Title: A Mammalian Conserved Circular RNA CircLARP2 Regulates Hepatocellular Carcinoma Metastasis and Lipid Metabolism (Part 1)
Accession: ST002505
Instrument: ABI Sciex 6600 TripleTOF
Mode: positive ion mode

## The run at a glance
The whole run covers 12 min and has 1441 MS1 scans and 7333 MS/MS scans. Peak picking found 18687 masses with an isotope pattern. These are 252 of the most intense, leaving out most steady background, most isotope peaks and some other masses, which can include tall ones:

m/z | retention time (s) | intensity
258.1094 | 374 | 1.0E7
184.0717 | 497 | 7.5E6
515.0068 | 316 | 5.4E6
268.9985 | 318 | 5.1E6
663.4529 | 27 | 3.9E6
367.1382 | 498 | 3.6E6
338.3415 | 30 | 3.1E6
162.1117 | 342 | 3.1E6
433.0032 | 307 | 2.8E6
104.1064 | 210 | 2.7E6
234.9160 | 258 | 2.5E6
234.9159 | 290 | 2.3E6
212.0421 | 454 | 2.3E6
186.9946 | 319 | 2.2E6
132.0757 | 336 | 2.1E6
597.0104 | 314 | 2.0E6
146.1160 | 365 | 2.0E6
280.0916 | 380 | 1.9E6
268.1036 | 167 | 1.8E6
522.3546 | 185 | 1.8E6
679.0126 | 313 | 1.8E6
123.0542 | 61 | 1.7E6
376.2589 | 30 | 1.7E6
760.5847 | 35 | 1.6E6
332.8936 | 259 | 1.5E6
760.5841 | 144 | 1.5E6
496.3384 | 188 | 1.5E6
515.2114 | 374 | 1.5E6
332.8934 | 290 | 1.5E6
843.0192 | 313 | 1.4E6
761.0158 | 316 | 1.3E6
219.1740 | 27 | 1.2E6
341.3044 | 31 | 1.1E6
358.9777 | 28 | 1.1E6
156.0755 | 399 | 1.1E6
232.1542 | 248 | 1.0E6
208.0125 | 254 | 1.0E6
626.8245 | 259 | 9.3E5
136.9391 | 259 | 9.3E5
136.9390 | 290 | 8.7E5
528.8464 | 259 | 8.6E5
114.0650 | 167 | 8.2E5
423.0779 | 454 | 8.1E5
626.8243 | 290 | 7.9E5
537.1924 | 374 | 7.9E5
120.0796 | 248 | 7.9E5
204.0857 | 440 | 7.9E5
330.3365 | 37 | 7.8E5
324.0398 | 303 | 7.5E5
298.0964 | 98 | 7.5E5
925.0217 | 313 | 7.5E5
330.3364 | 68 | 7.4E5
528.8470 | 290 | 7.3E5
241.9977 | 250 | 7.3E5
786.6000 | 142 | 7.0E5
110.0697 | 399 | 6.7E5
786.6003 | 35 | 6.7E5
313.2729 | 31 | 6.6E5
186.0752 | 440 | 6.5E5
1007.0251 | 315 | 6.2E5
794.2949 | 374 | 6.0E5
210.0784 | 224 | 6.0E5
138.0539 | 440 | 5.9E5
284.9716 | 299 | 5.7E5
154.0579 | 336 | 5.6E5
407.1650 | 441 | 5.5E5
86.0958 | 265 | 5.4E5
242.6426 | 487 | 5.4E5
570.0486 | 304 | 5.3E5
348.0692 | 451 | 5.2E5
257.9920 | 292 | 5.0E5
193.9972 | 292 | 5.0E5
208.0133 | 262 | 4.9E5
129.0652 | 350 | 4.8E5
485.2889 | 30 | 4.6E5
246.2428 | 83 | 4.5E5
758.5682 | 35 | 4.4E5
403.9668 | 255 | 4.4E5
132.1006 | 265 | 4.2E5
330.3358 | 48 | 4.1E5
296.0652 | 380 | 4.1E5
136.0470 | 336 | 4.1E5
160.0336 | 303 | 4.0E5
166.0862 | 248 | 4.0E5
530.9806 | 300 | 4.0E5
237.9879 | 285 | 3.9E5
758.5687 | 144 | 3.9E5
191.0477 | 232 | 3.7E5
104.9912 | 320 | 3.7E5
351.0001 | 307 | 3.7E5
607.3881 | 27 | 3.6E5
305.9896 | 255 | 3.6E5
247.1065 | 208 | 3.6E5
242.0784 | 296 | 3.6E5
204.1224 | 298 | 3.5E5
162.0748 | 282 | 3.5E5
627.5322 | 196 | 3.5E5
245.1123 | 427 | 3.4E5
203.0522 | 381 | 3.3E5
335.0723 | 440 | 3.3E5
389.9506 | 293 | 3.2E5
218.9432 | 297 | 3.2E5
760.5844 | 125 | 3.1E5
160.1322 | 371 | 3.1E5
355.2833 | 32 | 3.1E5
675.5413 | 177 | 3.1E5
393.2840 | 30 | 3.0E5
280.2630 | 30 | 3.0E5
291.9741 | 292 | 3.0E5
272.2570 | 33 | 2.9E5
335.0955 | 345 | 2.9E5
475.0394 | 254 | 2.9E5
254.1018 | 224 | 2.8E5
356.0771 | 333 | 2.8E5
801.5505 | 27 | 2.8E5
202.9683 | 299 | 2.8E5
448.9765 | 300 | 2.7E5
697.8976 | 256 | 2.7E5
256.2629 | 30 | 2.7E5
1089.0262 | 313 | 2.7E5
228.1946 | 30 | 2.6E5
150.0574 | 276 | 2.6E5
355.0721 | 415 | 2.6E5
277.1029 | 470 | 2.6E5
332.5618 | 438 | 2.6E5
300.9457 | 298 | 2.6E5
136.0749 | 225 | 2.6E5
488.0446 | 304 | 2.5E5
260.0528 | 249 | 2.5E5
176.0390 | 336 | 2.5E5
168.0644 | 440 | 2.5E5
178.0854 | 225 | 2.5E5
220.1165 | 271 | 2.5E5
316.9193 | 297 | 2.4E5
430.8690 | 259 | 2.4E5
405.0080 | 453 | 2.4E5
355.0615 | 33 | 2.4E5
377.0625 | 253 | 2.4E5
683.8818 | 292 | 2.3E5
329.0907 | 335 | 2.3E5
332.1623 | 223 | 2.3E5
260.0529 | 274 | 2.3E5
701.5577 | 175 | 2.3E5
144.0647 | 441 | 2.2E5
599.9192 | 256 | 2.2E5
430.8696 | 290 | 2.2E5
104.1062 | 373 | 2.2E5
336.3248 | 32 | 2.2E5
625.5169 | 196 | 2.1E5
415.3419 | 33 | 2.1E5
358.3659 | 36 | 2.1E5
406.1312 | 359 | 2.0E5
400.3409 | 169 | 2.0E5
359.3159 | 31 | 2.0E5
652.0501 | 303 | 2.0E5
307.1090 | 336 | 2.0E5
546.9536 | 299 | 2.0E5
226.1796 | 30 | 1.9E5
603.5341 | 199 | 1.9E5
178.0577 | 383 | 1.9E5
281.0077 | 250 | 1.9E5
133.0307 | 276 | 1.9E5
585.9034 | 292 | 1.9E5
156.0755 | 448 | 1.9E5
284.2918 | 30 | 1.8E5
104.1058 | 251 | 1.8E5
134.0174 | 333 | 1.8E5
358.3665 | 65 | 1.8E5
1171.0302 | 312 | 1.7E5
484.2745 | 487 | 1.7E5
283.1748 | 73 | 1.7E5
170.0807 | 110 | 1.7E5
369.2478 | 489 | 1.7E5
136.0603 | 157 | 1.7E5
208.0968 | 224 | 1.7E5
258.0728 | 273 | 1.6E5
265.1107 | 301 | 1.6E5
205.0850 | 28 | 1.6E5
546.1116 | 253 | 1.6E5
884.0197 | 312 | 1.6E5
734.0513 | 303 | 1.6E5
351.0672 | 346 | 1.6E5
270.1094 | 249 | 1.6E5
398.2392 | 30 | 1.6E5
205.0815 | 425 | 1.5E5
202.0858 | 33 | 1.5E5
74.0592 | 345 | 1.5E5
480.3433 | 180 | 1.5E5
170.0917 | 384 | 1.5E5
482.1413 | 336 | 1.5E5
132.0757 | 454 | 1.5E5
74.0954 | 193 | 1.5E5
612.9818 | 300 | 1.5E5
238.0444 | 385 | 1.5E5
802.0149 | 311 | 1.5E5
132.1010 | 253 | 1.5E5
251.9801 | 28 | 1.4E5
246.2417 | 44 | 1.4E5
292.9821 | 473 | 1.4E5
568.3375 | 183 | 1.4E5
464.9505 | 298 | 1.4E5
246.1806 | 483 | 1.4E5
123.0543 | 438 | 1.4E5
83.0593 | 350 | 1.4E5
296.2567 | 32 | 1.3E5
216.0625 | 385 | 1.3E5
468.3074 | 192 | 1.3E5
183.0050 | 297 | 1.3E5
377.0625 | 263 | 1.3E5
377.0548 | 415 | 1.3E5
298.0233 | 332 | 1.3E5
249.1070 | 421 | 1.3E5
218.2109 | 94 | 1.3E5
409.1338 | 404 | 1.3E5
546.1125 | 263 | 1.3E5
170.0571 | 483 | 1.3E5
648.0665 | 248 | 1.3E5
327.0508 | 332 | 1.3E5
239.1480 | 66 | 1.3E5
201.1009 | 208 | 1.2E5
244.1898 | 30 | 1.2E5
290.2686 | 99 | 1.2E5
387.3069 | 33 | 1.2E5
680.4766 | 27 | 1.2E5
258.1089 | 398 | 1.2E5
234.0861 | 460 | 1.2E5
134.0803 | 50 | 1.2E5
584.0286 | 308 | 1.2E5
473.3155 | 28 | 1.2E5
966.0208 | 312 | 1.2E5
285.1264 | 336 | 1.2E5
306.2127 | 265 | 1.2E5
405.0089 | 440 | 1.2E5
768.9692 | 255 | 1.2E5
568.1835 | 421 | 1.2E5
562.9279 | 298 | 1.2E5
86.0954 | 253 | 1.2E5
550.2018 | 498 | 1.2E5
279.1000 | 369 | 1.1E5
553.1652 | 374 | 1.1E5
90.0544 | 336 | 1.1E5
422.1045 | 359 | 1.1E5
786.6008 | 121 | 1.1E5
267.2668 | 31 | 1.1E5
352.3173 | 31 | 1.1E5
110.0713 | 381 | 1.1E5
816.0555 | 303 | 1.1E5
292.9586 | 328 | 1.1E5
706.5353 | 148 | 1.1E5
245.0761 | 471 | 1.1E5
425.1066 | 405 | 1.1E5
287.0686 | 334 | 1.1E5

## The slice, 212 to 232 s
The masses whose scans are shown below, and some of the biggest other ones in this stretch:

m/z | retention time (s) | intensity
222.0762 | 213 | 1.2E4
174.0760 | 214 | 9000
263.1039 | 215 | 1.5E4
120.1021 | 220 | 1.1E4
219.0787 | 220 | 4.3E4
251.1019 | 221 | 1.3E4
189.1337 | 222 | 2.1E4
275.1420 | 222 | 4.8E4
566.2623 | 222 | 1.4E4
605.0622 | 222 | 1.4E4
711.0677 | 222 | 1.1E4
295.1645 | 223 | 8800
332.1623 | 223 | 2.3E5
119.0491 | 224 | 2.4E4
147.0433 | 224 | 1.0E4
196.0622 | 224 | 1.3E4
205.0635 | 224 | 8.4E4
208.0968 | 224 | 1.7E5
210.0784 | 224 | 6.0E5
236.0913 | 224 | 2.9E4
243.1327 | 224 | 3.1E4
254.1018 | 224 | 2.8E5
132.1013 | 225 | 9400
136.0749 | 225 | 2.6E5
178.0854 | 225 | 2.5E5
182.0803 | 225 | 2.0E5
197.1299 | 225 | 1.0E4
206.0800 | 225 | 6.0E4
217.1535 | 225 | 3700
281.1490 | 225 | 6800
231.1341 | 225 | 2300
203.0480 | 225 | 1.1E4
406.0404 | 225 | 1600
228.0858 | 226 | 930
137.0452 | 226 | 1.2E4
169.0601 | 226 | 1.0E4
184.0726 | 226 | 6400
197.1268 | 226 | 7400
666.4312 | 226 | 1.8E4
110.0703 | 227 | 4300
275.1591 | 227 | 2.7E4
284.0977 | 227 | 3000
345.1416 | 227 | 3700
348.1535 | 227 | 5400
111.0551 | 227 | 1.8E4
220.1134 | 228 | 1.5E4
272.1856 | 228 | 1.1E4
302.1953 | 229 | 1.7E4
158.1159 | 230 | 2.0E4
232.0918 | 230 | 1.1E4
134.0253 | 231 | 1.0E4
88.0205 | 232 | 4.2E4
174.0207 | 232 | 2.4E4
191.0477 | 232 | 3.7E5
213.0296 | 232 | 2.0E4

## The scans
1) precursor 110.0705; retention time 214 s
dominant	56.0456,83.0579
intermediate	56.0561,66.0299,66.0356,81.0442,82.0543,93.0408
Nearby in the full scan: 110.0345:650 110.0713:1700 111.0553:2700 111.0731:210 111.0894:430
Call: The ion is C5H8N3+. A better scan would help confirm this. Much of the strong signal is not assigned to this ion.

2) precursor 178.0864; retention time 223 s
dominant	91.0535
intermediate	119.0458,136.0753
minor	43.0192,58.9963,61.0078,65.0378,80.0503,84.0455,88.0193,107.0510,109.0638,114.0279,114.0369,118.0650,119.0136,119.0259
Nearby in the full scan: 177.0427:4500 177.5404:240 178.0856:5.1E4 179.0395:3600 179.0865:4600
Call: The ion is C10H12NO2+.
Candidates, with the chance of each: 0.18 N-[(E)-2-(4-hydroxyphenyl)ethenyl]acetamide, CC(=O)NC=Cc1ccc(O)cc1 as [M+H]+; 0.03 N-acetyloctopamine, CC(=O)NCC(O)c1ccc(O)cc1 as [M+H-H2O]+; 0.79 something else
Fragment ions: m/z 65.0378 C5H5+; m/z 91.0535 C7H7+ (loss of C3H5NO2); m/z 136.0753 C8H10NO+ (loss of C2H2O)

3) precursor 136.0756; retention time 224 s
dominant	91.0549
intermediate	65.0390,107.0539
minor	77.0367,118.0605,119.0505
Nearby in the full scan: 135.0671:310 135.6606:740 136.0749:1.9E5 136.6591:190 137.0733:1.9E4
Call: Appears at about the same time as scan 2, whose fragments include this mass, so it may be a piece formed before the scan. Going by this scan only: The ion is C8H10NO+. May be an in-source fragment.
Fragment ions: m/z 65.0390 C5H5+ (loss of C3H5NO); m/z 91.0549 C7H7+ (loss of CH3NO)

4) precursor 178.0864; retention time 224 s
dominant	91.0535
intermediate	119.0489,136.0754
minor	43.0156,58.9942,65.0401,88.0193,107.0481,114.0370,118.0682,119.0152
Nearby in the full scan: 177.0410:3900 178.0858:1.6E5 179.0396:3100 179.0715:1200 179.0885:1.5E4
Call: The ion is C10H12NO2+.
Candidates, with the chance of each: 0.19 N-[(E)-2-(4-hydroxyphenyl)ethenyl]acetamide, CC(=O)NC=Cc1ccc(O)cc1 as [M+H]+; 0.03 N-acetyloctopamine, CC(=O)NCC(O)c1ccc(O)cc1 as [M+H-H2O]+; 0.78 something else
Fragment ions: m/z 91.0535 C7H7+ (loss of C3H5NO2); m/z 119.0489 C8H7O+ (loss of C2H5NO); m/z 136.0754 C8H10NO+ (loss of C2H2O)

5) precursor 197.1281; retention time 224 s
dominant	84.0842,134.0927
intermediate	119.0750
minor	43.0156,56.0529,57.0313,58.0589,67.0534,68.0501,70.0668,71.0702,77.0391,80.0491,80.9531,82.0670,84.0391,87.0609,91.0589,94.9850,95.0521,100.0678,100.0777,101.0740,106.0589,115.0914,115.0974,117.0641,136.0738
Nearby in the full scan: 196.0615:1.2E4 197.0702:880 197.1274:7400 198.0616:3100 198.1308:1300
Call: Ion formula probably C10H17N2O2+. May be an in-source fragment. Much of the strong signal is not assigned to this ion.

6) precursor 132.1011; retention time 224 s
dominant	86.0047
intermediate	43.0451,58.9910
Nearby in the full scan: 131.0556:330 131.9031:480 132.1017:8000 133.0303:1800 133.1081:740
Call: Ion formula probably C6H14NO2+. A better scan would help confirm this. Much of the strong signal is not assigned to this ion.

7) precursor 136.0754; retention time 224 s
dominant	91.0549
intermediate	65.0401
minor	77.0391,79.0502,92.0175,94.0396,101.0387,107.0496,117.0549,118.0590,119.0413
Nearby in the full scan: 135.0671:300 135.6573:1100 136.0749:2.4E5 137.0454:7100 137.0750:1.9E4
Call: Comes out with scan 2, which has this ion among its fragments, so it may be a piece formed before the scan. Going by this scan only: The ion is C8H10NO+. Another ion of the same compound would help confirm this.
Fragment ions: m/z 77.0391 C6H5+ (loss of C2H5NO); m/z 91.0549 C7H7+ (loss of CH3NO); m/z 107.0496 C7H7O+ (loss of CH3N)

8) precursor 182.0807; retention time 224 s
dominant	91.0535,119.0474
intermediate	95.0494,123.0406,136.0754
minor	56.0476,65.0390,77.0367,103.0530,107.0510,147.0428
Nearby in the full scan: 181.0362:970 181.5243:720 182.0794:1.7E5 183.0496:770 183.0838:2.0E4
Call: Level 2: Tyrosine | C9H11NO3 | [M+H]+ | NC(Cc1ccc(O)cc1)C(=O)O. Belongs to Organic acids and derivatives > Carboxylic acids and derivatives.
Fragment ions: m/z 91.0535 C7H7+ benzyl/tropylium; m/z 95.0494 C6H7O+ (piece *c1ccc(O)cc1); m/z 136.0754 C8H10NO+ tyrosine immonium

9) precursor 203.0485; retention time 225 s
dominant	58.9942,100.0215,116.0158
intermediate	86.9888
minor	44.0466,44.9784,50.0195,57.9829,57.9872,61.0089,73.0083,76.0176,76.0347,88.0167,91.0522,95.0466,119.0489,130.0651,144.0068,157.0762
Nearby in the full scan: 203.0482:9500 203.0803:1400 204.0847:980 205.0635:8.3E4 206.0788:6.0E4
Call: C7H11N2O3S+; most likely C7H10N2O3S as [M+H]+. No structure assigned. Class: Carboxylic acids and derivatives.
Candidates for C7H10N2O3S [M+H]+, with the chance of each: 0.19 CC1=NC(C(=O)NCC(=O)O)CS1 (in silico); 0.81 something else
Fragment ions: m/z 58.9942 C2H3S+; m/z 86.9888 C3H3OS+; m/z 100.0215 C4H6NS+; m/z 116.0158 C4H6NOS+ (loss of C3H5NO2)

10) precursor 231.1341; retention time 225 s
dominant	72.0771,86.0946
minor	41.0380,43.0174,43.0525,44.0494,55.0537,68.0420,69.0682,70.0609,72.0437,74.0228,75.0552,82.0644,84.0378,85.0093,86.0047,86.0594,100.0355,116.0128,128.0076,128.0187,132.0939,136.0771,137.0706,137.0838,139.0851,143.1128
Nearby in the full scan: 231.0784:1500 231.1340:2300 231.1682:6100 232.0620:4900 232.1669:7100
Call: Low-mass fragments fit 72.0437 C3H6NO+, 55.0537 C4H7+, 44.0494 C2H6N+, 41.0380 C3H5+. The spectrum may be mixed.

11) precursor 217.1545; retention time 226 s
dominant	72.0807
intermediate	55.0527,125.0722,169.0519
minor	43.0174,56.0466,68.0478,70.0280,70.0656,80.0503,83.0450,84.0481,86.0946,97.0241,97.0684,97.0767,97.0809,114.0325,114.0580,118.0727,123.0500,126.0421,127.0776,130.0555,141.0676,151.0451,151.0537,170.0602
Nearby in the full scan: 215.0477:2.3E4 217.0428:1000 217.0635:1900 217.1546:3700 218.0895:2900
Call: Ion formula probably C10H21N2O3+. Class: Carboxylic acids and derivatives. The spectrum may be mixed.
Candidates for C10H20N2O3 [M+H]+, with the chance of each: 0.17 Valylvaline, CC(C)C(N)C(=O)NC(C(=O)O)C(C)C; 0.83 something else
Fragment ions: m/z 70.0656 C4H8N+; m/z 72.0807 C4H10N+; m/z 97.0767 C5H9N2+

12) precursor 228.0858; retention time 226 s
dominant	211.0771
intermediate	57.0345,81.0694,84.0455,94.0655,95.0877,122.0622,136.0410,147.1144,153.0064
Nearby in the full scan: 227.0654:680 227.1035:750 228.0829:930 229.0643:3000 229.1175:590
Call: Low-mass fragments fit 94.0655 C6H8N+, 84.0455 C4H6NO+, 57.0345 C3H5O+. Often a marker: 84.0455 (glutamate or glutamine fragment); isomers are possible. The spectrum may be mixed.

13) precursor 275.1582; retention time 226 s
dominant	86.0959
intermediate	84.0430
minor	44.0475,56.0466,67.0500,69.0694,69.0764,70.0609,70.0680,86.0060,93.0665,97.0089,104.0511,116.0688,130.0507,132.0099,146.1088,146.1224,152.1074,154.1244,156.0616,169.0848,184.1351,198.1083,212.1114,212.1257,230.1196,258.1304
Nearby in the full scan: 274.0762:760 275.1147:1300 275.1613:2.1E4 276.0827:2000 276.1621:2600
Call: C12H23N2O5+; most likely C12H22N2O5 as [M+H]+. No structure assigned. Class: Carboxylic acids and derivatives.
Fragment ions: m/z 69.0694 C5H9+; m/z 84.0430 C4H6NO+; m/z 86.0959 C5H12N+; m/z 130.0507 C5H8NO3+; m/z 152.1074 C9H14NO+

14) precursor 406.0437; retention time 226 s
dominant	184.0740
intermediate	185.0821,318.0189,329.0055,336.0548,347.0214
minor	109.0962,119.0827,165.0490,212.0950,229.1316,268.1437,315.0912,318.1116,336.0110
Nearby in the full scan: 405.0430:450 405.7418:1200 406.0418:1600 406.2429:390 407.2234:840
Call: Tentative formulas, best first: C16H18FKN3O2S2+, score 0.44; C18H17ClN3O2S2+, score 0.22. The spectrum may be mixed.

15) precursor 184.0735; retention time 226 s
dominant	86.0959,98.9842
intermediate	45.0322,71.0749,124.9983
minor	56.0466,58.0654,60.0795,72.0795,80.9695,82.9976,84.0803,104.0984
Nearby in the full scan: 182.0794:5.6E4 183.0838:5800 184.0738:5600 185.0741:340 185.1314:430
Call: The ion is C5H15NO4P+.
Fragment ions: m/z 45.0322 C2H5O+; m/z 58.0654 C3H8N+; m/z 60.0795 C3H10N+; m/z 84.0803 C5H10N+; m/z 86.0959 C5H12N+ (loss of H3PO4); m/z 98.9842 H4O4P+ (loss of C5H11N); m/z 124.9983 C2H6O4P+ (loss of C3H9N)

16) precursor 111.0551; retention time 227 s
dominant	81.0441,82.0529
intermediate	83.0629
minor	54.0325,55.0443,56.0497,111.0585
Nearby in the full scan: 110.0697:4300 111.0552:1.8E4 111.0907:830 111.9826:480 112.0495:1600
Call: C5H7N2O+; most likely C5H6N2O as [M+H]+. No structure assigned. Class: Azoles.
Candidates for C5H6N2O [M+H]+, with the chance of each: 0.49 Imidazole-4-acetaldehyde, O=CCc1c[nH]cn1; 0.51 something else
Fragment ions: m/z 54.0325 C3H4N+ (loss of C2H3NO); m/z 81.0441 C4H5N2+ (loss of CH2O)

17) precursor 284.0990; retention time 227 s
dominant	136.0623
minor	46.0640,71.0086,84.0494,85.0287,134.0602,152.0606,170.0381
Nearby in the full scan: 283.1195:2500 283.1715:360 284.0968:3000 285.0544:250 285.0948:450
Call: C10H14N5O5+; most likely C10H13N5O5 as [M+H]+. No structure assigned. Class: Purine nucleosides.
Candidates for C10H13N5O5 [M+H]+, with the chance of each: 0.13 2-(6-aminopurin-9-yl)-5-(hydroxymethyl)oxolane-2,3,4-triol, Nc1ncnc2c1ncn2C1(O)OC(CO)C(O)C1O; 0.04 2-(6-aminopurin-9-yl)-5-(hydroxymethyl)oxolane-3,3,4-triol, Nc1ncnc2c1ncn2C1OC(CO)C(O)C1(O)O; 0.83 something else
Fragment ions: m/z 46.0640 C2H8N+; m/z 85.0287 C4H5O2+; m/z 134.0602 C8H8NO+; m/z 136.0623 C5H6N5+

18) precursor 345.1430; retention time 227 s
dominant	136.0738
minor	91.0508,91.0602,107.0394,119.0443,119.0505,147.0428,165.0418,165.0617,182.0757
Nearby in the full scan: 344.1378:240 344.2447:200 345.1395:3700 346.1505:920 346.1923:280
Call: [M+H]+ of Tyr-Tyr (C18H20N2O5); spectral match. NC(Cc1ccc(O)cc1)C(=O)NC(Cc1ccc(O)cc1)C(=O)O. Belongs to Organic acids and derivatives > Carboxylic acids and derivatives.
Fragment ions: m/z 91.0508 C2H7N2O2+; m/z 119.0443 C3H7N2O3+; m/z 119.0505 C8H7O+; m/z 147.0428 C9H7O2+

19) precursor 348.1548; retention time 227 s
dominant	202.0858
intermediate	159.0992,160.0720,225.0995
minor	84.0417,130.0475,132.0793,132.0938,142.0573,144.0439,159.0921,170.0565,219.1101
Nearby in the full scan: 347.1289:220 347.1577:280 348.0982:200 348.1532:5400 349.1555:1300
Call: C17H22N3O5+; most likely C17H21N3O5 as [M+H]+. No structure assigned. Class: Carboxylic acids and derivatives.
Fragment ions: m/z 132.0793 C9H10N+; m/z 144.0439 C9H6NO+; m/z 159.0921 C10H11N2+; m/z 160.0720 C5H10N3O3+; m/z 170.0565 C6H8N3O3+; m/z 202.0858 C12H12NO2+

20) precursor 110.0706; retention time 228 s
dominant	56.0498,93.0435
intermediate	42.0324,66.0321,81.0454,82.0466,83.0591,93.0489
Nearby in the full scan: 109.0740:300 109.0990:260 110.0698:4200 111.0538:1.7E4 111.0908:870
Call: The ion is C5H8N3+.
Fragment ions: m/z 42.0324 C2H4N+ (loss of C3H4N2); m/z 56.0498 C3H6N+ (loss of C2H2N2); m/z 81.0454 C4H5N2+ (loss of CH3N); m/z 83.0591 C4H7N2+ (loss of HCN); m/z 93.0435 C5H5N2+ (loss of NH3)

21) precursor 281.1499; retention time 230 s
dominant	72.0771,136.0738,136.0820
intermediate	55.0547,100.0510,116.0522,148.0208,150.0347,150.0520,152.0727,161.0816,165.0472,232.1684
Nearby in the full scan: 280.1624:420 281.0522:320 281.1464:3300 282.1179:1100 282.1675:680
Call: The ion is C14H21N2O4+. A better scan would help confirm this. Much of the strong signal is not assigned to this ion.

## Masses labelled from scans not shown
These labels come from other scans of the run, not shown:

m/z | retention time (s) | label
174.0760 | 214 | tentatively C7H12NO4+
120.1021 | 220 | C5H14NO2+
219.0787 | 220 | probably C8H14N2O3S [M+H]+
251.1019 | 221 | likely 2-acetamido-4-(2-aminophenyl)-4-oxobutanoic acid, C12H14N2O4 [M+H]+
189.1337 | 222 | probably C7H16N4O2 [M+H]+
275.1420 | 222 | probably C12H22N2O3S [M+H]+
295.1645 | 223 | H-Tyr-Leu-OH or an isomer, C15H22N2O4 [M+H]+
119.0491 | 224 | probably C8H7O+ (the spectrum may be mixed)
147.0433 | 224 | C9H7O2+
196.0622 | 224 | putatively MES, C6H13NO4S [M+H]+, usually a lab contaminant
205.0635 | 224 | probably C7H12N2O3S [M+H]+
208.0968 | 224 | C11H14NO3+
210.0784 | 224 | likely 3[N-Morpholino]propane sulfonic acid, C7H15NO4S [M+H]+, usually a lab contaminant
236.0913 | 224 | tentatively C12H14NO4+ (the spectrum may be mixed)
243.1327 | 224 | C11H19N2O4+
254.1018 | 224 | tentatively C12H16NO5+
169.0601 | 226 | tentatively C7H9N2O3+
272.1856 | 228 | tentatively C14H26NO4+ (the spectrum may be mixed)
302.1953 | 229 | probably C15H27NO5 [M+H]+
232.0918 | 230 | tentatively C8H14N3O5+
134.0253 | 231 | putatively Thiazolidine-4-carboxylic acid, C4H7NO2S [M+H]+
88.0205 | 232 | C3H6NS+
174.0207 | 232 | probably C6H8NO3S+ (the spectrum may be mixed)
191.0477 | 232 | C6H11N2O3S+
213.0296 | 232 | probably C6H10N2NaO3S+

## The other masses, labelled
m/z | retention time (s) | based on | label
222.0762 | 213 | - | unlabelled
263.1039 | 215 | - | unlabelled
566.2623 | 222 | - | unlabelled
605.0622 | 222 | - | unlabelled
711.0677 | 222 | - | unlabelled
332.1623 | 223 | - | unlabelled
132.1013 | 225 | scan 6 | tentatively C6H14NO2+ (the spectrum may be mixed)
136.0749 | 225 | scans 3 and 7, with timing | C8H10NO+, probably an in-source fragment of the molecule that gives 182.0803 (putatively Tyrosine)
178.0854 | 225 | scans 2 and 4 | C10H12NO2+
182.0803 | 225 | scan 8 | putatively Tyrosine, C9H11NO3 [M+H]+
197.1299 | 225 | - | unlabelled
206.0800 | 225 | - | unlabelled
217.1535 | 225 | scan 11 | tentatively C10H21N2O3+ (the spectrum may be mixed)
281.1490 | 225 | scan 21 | probably C14H21N2O4+ (the spectrum may be mixed)
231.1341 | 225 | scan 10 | unlabelled
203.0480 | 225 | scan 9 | probably C7H10N2O3S [M+H]+
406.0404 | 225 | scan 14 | unlabelled
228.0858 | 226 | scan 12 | unlabelled
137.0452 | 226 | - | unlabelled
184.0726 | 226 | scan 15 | C5H15NO4P+
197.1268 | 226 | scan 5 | tentatively C10H17N2O2+ (the spectrum may be mixed)
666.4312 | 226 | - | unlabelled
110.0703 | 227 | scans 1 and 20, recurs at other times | probably C5H8N3+ (the spectrum may be mixed) (perhaps background, or a peak's tail)
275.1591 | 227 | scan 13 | probably C12H22N2O5 [M+H]+
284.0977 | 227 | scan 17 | probably C10H13N5O5 [M+H]+
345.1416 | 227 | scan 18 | putatively Tyr-Tyr, C18H20N2O5 [M+H]+
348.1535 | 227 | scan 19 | probably C17H21N3O5 [M+H]+
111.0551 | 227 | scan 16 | probably C5H6N2O [M+H]+
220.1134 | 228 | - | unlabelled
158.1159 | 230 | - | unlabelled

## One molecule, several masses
- At 225 s, 2 masses probably come from one molecule, putatively Tyrosine (C9H11NO3): 182.0803 [M+H]+ and 136.0749 fragment.